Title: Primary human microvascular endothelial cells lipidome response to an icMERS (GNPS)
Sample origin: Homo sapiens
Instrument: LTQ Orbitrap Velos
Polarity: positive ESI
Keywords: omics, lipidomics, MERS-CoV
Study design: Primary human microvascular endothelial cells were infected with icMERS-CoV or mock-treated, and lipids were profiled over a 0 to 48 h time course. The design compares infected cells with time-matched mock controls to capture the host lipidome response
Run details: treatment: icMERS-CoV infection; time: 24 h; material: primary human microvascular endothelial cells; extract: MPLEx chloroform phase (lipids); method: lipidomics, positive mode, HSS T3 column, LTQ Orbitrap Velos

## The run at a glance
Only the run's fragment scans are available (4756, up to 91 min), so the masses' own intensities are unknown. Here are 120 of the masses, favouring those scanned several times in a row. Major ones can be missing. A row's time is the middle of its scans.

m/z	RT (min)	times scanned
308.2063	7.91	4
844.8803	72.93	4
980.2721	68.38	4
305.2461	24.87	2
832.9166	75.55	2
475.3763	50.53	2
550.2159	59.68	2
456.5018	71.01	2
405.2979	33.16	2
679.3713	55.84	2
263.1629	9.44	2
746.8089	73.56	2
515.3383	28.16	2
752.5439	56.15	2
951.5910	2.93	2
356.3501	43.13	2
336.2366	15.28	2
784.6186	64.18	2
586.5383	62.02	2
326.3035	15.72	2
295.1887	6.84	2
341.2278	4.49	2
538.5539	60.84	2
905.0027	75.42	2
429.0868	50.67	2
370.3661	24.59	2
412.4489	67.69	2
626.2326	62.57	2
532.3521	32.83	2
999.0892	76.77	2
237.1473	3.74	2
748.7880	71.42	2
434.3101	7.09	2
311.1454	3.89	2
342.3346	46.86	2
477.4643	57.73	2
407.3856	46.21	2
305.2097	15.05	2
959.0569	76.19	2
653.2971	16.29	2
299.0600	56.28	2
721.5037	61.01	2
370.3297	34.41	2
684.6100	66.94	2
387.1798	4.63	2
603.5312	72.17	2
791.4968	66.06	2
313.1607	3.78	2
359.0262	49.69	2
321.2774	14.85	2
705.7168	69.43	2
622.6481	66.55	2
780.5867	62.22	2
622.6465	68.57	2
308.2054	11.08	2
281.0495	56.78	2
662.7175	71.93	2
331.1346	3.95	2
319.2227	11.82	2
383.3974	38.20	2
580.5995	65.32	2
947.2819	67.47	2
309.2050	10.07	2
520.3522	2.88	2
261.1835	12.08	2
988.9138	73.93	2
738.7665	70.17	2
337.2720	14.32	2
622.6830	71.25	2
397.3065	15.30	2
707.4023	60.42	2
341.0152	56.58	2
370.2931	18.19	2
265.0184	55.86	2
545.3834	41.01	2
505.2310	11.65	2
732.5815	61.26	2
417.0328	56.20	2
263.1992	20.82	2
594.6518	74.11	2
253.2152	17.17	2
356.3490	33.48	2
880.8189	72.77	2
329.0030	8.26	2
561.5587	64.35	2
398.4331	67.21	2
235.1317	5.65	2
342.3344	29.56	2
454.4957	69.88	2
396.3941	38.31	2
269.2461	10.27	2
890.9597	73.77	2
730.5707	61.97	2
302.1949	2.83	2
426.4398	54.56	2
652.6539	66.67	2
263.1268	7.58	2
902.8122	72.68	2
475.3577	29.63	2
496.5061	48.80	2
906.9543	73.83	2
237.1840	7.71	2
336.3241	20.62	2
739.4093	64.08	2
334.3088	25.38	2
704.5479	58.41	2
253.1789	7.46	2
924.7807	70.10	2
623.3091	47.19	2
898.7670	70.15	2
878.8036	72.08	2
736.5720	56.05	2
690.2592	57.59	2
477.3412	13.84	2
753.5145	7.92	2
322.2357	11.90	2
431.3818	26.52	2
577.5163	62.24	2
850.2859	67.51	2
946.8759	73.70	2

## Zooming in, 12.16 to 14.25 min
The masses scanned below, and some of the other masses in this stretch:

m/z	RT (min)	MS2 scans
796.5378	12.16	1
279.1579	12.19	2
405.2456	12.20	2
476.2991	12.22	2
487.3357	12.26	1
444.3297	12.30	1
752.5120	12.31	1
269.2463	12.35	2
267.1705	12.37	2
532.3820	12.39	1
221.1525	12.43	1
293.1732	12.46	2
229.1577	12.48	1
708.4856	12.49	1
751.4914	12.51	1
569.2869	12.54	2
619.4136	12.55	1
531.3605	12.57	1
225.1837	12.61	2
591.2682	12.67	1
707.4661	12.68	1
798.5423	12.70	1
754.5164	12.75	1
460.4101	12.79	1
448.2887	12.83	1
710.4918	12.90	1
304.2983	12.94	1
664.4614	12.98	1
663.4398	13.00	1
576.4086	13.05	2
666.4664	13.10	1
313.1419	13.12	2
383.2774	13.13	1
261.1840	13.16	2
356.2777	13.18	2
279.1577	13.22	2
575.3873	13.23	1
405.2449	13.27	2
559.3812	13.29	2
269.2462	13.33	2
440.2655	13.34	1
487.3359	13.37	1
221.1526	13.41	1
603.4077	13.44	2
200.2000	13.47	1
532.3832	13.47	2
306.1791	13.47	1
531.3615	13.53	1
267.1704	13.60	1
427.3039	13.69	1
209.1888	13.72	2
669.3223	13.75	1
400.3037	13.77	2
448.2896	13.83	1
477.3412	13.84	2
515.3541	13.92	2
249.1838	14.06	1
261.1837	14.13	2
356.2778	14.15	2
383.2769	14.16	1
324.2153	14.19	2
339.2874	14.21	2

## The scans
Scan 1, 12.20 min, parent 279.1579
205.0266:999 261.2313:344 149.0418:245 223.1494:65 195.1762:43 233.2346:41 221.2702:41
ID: The ion is C16H23O4+. A better scan would help confirm this. Much of the strong signal is not assigned to this ion.

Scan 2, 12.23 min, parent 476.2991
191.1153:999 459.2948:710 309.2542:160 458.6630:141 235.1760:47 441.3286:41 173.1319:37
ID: The ion is C27H42NO6+. Likely class: Benzene and substituted derivatives. A better scan would help confirm this.
Peak assignments:
- 459.2948: C27H41NO5+•

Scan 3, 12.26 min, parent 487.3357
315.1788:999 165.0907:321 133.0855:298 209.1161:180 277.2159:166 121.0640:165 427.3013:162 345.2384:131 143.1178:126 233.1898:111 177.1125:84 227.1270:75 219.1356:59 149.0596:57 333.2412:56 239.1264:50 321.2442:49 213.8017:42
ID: Candidate ion formulas, none certain: C25H47N2O7+, score 0.42. By mass alone: 165.0907 C10H13O2+, 143.1178 C7H15N2O+, 133.0855 C6H13O3+, 121.0640 C8H9O+.

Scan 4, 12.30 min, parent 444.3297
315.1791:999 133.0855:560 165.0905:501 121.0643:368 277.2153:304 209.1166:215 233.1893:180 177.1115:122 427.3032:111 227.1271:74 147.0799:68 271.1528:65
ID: Likely CC(C)(C)CC(C)(C)c1ccc(OCCOCCOCCOCCOCCO)cc1 (C24H42O6, [M+NH4]+).
Possible structures for C24H42O6 [M+NH4]+ (probability):
- CC(C)(C)CC(C)(C)c1ccc(OCCOCCOCCOCCOCCO)cc1 0.71
- CCCCCC(C)(C)c1ccc(OCCOCCOCCOCCOCCO)cc1 0.04
- none of these 0.25
Peak assignments:
- 121.0643: C8H9O+
- 147.0799: C10H11O+
- 165.0905: C10H13O2+
- 209.1166: C12H17O3+
- 227.1271: C12H19O4+
- 233.1893: C16H25O+ (*CCOc1ccc(C(C)(C)CC(C)(C)C)cc1)
- 271.1528: C14H23O5+
- 315.1791: C16H27O6+ (*c1ccc(OCCOCCOCCOCCOCCO)cc1)
- 427.3032: C24H43O6+

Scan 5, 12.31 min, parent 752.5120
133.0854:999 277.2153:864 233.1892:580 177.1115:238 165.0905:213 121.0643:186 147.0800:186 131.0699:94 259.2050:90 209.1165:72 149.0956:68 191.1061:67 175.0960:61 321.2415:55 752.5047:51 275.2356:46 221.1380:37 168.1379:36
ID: [M+NH4]+ of C38H70O13; a weak lead is CC(C)(C)CC(C)(C)c1ccc(OCCOCCOCCOCCOCCOCCOCCOCCOCCOCCOCCOCCO)cc1 or something close to it.
Possible structures for C38H70O13 [M+NH4]+ (probability):
- CC(C)(C)CC(C)(C)c1ccc(OCCOCCOCCOCCOCCOCCOCCOCCOCCOCCOCCOCCO)cc1 0.25
- CCCCCCCCc1ccc(OCCOCCOCCOCCOCCOCCOCCOCCOCCOCCOCCOCCO)cc1 0.17
- none of these 0.58
Peak assignments:
- 121.0643: C8H9O+
- 131.0699: C6H11O3+
- 133.0854: C6H13O3+
- 147.0800: C10H11O+
- 149.0956: C10H13O+
- 165.0905: C10H13O2+
- 175.0960: C8H15O4+
- 177.1115: C8H17O4+
- 191.1061: C12H15O2+
- 209.1165: C12H17O3+
- 233.1892: C16H25O+
- 259.2050: C18H27O+
- 275.2356: C19H31O+
- 277.2153: C18H29O2+
- 321.2415: C20H33O3+
- 752.5047: precursor

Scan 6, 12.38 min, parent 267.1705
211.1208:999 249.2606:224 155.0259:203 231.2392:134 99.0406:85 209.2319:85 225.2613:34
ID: The ion is C12H28O4P+. A better scan would help confirm this. Much of the strong signal is not assigned to this ion.

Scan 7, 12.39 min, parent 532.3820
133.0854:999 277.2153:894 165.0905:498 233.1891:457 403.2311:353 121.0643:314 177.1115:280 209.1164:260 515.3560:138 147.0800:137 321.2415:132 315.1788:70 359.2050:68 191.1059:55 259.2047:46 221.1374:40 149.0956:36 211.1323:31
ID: Likely CC(C)(C)CC(C)(C)c1ccc(OCCOCCOCCOCCOCCOCCOCCO)cc1 (C28H50O8, [M+NH4]+).
Possible structures for C28H50O8 [M+NH4]+ (probability):
- CC(C)(C)CC(C)(C)c1ccc(OCCOCCOCCOCCOCCOCCOCCO)cc1 0.74
- none of these 0.26
Peak assignments:
- 121.0643: C8H9O+
- 147.0800: C10H11O+
- 165.0905: C10H13O2+
- 191.1059: C12H15O2+
- 209.1164: C12H17O3+
- 233.1891: C16H25O+ (*CCOc1ccc(C(C)(C)CC(C)(C)C)cc1)
- 259.2047: C18H27O+
- 277.2153: C18H29O2+ (*CCOCCOc1ccc(C(C)(C)CC(C)(C)C)cc1)
- 315.1788: C16H27O6+
- 359.2050: C18H31O7+
- 403.2311: C20H35O8+ (*c1ccc(OCCOCCOCCOCCOCCOCCOCCO)cc1)
- 515.3560: C28H51O8+

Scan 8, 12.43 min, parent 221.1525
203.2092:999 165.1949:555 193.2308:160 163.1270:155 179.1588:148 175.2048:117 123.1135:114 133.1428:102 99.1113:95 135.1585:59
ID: The ion is C14H21O2+. A better scan would help confirm this. Much of the strong signal is not assigned to this ion.

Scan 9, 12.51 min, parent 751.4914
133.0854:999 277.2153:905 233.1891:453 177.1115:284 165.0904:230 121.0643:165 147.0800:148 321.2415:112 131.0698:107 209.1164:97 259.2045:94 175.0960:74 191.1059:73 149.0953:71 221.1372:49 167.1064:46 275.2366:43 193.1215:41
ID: Candidate ion formulas, none certain: C37H71N2O13+, score 0.32. By mass alone: 149.0953 C10H13O+, 133.0854 C6H13O3+, 131.0698 C6H11O3+, 121.0643 C8H9O+.

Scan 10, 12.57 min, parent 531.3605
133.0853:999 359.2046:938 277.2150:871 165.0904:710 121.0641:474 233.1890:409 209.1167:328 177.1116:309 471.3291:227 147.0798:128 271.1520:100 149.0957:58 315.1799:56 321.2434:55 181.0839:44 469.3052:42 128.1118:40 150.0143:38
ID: Ion formula probably C27H51N2O8+.
Possible structures for C27H47NO8 [M+NH4]+ (probability):
- CC(C)(C)CC(C)(C)c1ccc(OCCOCCOCCOCCOCCOCCOC(N)=O)cc1 (in silico) 0.20
- none of these 0.80
Peak assignments:
- 121.0641: C8H9O+
- 147.0798: C10H11O+
- 149.0957: C10H13O+
- 165.0904: C10H13O2+
- 209.1167: C12H17O3+
- 233.1890: C16H25O+
- 277.2150: C18H29O2+
- 315.1799: C16H27O6+
- 359.2046: C18H31O7+
- 471.3291: C26H47O7+

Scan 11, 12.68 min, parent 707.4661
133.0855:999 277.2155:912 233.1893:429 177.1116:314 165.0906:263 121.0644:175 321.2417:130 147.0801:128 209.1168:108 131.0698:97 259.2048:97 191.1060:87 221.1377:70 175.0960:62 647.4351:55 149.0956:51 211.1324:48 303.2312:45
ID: Candidate ion formulas, none certain: C35H67N2O12+, score 0.36. By mass alone: 165.0906 C10H13O2+, 149.0956 C10H13O+, 133.0855 C6H13O3+, 131.0698 C6H11O3+, 121.0644 C8H9O+.

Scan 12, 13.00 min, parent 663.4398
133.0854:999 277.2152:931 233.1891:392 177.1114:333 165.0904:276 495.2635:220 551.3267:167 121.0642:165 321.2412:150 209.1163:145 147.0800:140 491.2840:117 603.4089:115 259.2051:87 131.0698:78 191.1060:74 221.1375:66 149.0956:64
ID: Candidate ion formulas, none certain: C33H63N2O11+, score 0.19. By mass alone: 149.0956 C10H13O+, 133.0854 C6H13O3+, 131.0698 C6H11O3+, 121.0642 C8H9O+.

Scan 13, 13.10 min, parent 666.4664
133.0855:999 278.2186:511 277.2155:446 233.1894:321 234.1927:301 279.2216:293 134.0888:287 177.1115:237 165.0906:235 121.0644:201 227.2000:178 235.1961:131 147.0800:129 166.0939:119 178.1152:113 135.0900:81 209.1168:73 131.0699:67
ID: Ion formula probably C34H66NO11+. The selected precursor is its M+2 isotope peak.

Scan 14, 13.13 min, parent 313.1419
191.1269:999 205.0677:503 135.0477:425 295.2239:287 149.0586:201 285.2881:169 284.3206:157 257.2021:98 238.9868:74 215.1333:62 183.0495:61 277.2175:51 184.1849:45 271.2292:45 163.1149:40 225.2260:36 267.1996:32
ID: Ion formula probably C19H21O4+.

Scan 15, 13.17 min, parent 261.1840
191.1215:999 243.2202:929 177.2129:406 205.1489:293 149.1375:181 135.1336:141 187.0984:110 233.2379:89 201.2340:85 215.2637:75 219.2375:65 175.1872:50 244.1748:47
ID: The ion is C17H25O2+. A better scan would help confirm this. Much of the strong signal is not assigned to this ion.

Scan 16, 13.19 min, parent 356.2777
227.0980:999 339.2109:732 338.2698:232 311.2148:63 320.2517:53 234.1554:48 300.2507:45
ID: Ion formula probably C20H38NO4+. A better scan would help confirm this. Much of the strong signal is not assigned to this ion.

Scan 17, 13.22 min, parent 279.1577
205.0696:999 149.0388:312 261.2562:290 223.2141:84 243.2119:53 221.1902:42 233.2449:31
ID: The ion is C16H23O4+. A better scan would help confirm this. Much of the strong signal is not assigned to this ion.

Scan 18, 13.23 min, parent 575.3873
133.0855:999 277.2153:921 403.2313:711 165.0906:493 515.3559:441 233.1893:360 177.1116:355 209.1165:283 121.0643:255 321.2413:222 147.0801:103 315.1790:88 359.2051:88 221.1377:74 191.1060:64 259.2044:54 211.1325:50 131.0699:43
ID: By mass alone: 165.0906 C10H13O2+, 133.0855 C6H13O3+, 121.0643 C8H9O+.

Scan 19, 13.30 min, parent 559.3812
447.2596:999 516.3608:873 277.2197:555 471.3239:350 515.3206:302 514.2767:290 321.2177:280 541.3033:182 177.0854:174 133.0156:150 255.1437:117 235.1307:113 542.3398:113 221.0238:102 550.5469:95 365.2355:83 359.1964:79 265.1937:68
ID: The ion is C30H55O9+. A better scan would help confirm this.

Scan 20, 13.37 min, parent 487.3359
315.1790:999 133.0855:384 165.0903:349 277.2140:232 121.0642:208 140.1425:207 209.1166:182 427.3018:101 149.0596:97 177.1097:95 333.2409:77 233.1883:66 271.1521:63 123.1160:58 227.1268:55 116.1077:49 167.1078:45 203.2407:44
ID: Candidate ion formulas, none certain: C25H47N2O7+, score 0.38. By mass alone: 140.1425 C9H18N+, 133.0855 C6H13O3+, 123.1160 C9H15+, 121.0642 C8H9O+.

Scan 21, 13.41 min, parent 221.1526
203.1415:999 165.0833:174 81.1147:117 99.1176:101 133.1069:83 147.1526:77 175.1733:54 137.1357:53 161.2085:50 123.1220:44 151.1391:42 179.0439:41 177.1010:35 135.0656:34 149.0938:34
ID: Candidate ion formulas, none certain: C14H21O2+, score 0.11. Precursor loses H2O to 203.1415.

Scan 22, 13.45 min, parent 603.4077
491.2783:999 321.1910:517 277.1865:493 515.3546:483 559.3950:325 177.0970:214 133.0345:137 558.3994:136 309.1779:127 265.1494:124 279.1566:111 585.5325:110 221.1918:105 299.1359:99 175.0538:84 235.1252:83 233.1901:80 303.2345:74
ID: Ion formula probably C32H59O10+. A better scan would help confirm this. Much of the strong signal is not assigned to this ion.

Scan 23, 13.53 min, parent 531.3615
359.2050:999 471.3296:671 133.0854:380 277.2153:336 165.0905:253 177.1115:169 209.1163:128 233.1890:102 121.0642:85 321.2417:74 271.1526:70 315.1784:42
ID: Ion formula probably C27H51N2O8+.
Possible structures for C27H47NO8 [M+NH4]+ (probability):
- CC(C)(C)CC(C)(C)c1ccc(OCCOCCOCCOCCOCCOCCOC(N)=O)cc1 (in silico) 0.20
- none of these 0.80
Peak assignments:
- 121.0642: C8H9O+
- 165.0905: C10H13O2+
- 209.1163: C12H17O3+
- 233.1890: C16H25O+
- 271.1526: C14H23O5+
- 277.2153: C18H29O2+
- 315.1784: C16H27O6+
- 321.2417: C20H33O3+
- 359.2050: C18H31O7+
- 471.3296: C26H47O7+

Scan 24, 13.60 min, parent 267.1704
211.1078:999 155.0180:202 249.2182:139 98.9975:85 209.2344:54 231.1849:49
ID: [M+H]+ of C12H27O4P; a weak lead is Tributyl phosphate, CCCCOP(=O)(OCCCC)OCCCC or something close to it.
Possible structures for C12H27O4P [M+H]+ (probability):
- Tributyl phosphate, CCCCOP(=O)(OCCCC)OCCCC 0.39
- Triisobutyl phosphate, CC(C)COP(=O)(OCC(C)C)OCC(C)C 0.08
- none of these 0.53
Peak assignments:
- 211.1078: C8H20O4P+

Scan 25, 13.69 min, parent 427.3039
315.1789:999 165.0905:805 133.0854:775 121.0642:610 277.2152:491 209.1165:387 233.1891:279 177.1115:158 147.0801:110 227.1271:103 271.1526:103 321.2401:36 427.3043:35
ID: [M+H]+ of C24H42O6; best candidate, uncertain: CC(C)(C)CC(C)(C)c1ccc(OCCOCCOCCOCCOCCO)cc1. Likely class: Benzene and substituted derivatives.
Possible structures for C24H42O6 [M+H]+ (probability):
- CC(C)(C)CC(C)(C)c1ccc(OCCOCCOCCOCCOCCO)cc1 0.69
- CCCCCC(C)(C)c1ccc(OCCOCCOCCOCCOCCO)cc1 0.04
- none of these 0.27
Peak assignments:
- 121.0642: C8H9O+
- 147.0801: C10H11O+
- 165.0905: C10H13O2+
- 209.1165: C12H17O3+
- 227.1271: C12H19O4+
- 233.1891: C16H25O+
- 271.1526: C14H23O5+
- 277.2152: C18H29O2+
- 315.1789: C16H27O6+
- 427.3043: precursor

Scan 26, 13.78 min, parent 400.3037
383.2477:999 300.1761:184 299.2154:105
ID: The ion is C22H42NO5+. A better scan would help confirm this. Much of the strong signal is not assigned to this ion.

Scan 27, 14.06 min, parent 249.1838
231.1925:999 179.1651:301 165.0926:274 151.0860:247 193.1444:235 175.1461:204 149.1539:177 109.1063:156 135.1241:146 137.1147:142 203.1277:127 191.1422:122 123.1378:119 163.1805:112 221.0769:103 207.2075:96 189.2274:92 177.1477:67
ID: Ion formula probably C16H25O2+. A better scan would help confirm this. Much of the strong signal is not assigned to this ion.

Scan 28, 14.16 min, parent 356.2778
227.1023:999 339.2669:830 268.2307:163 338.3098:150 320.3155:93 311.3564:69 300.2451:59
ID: The ion is C20H38NO4+. A better scan would help confirm this. Much of the strong signal is not assigned to this ion.

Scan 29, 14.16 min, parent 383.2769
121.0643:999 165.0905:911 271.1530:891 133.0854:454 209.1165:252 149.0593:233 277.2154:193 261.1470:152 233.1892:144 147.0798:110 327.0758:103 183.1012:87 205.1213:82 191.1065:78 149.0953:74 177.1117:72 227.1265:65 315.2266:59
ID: Likely Triton X-45(n=4), CC(C)(C)CC(C)(C)c1ccc(OCCOCCOCCOCCO)cc1 (C22H38O5, [M+H]+).
Possible structures for C22H38O5 [M+H]+ (probability):
- Triton X-45(n=4), CC(C)(C)CC(C)(C)c1ccc(OCCOCCOCCOCCO)cc1 0.75
- none of these 0.25
Peak assignments:
- 121.0643: C8H9O+
- 147.0798: C10H11O+
- 149.0593: C9H9O2+
- 149.0953: C10H13O+
- 165.0905: C10H13O2+
- 183.1012: C10H15O3+
- 191.1065: C12H15O2+
- 205.1213: C13H17O2+
- 209.1165: C12H17O3+
- 227.1265: C12H19O4+
- 233.1892: C16H25O+ (*CCOc1ccc(C(C)(C)CC(C)(C)C)cc1)
- 271.1530: C14H23O5+ (*c1ccc(OCCOCCOCCOCCO)cc1)
- 277.2154: C18H29O2+ (*CCOCCOc1ccc(C(C)(C)CC(C)(C)C)cc1)

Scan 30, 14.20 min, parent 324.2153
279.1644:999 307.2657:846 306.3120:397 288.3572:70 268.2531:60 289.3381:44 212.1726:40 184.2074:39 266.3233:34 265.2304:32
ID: Ion formula probably C18H30NO4+. Much of the strong signal is not assigned to this ion.

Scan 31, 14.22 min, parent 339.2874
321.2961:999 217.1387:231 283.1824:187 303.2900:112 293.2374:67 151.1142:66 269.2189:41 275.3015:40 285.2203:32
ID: The ion is C21H39O3+. A better scan would help confirm this. Much of the strong signal is not assigned to this ion.

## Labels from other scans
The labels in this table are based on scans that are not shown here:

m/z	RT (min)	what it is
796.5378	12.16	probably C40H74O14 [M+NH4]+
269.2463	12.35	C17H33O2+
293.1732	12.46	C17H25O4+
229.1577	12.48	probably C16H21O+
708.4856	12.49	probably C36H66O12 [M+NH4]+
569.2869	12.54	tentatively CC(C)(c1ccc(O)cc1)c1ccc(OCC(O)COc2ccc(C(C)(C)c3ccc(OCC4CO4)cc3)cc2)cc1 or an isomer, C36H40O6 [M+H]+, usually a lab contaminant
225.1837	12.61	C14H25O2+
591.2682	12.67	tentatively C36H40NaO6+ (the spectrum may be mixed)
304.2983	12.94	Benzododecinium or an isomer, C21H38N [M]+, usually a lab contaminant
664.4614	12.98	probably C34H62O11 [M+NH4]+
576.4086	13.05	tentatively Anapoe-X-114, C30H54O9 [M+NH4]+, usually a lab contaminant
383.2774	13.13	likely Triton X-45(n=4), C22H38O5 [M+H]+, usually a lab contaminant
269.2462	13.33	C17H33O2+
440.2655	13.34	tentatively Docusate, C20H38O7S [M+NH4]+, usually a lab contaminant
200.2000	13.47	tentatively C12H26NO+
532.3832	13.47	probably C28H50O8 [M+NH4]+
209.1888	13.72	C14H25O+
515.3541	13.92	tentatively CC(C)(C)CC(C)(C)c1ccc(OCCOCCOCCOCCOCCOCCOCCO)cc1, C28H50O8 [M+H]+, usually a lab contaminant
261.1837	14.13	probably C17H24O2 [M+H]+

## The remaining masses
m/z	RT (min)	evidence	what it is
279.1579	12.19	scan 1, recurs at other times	probably C16H23O4+ (the spectrum may be mixed) (perhaps background, or a peak's tail)
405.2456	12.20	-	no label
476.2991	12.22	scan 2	probably C27H42NO6+
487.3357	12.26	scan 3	no label
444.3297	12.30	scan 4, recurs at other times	likely CC(C)(C)CC(C)(C)c1ccc(OCCOCCOCCOCCOCCO)cc1, C24H42O6 [M+NH4]+, usually a lab contaminant (perhaps background, or a peak's tail)
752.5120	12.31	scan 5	tentatively CC(C)(C)CC(C)(C)c1ccc(OCCOCCOCCOCCOCCOCCOCCOCCOCCOCCOCCOCCO)cc1 or an isomer, C38H70O13 [M+NH4]+, usually a lab contaminant
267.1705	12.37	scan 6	probably C12H28O4P+ (the spectrum may be mixed)
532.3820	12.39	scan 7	likely CC(C)(C)CC(C)(C)c1ccc(OCCOCCOCCOCCOCCOCCOCCO)cc1, C28H50O8 [M+NH4]+, usually a lab contaminant
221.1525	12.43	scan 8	probably C14H21O2+ (the spectrum may be mixed)
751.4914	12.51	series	likely an ethoxylated polymer, in a series with steps of C2H4O
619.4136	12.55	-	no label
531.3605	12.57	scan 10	tentatively C27H51N2O8+
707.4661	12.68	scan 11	no label
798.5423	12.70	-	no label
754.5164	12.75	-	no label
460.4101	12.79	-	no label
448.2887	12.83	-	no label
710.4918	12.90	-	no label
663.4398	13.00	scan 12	no label
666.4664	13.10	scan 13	perhaps an isotope peak of C34H66NO11+
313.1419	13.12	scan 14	tentatively C19H21O4+
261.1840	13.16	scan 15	probably C17H25O2+ (the spectrum may be mixed)
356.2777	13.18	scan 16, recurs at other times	tentatively C20H38NO4+ (the spectrum may be mixed) (perhaps background, or a peak's tail)
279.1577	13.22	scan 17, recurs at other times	probably C16H23O4+ (the spectrum may be mixed) (perhaps background, or a peak's tail)
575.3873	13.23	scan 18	no label
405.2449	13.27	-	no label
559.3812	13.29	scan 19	probably C30H55O9+, in a PEG-type series, so probably a contaminant
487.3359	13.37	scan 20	no label
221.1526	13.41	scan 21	no label
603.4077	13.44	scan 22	tentatively C32H59O10+ (the spectrum may be mixed), in a PEG-type series, so probably a contaminant
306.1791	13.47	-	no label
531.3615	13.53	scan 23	tentatively C27H51N2O8+
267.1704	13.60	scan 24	tentatively Tributyl phosphate or an isomer, C12H27O4P [M+H]+, usually a lab contaminant
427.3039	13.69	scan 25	tentatively CC(C)(C)CC(C)(C)c1ccc(OCCOCCOCCOCCOCCO)cc1, C24H42O6 [M+H]+, usually a lab contaminant
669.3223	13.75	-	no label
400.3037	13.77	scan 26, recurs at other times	probably C22H42NO5+ (the spectrum may be mixed) (perhaps background, or a peak's tail)
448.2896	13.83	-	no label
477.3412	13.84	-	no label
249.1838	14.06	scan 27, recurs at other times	tentatively C16H25O2+ (the spectrum may be mixed) (perhaps background, or a peak's tail)
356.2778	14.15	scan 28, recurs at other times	probably C20H38NO4+ (the spectrum may be mixed) (perhaps background, or a peak's tail)
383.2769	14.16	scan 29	likely Triton X-45(n=4), C22H38O5 [M+H]+, usually a lab contaminant
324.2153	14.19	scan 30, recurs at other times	tentatively C18H30NO4+ (the spectrum may be mixed) (perhaps background, or a peak's tail)
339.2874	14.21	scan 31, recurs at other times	probably C21H39O3+ (the spectrum may be mixed) (perhaps background, or a peak's tail)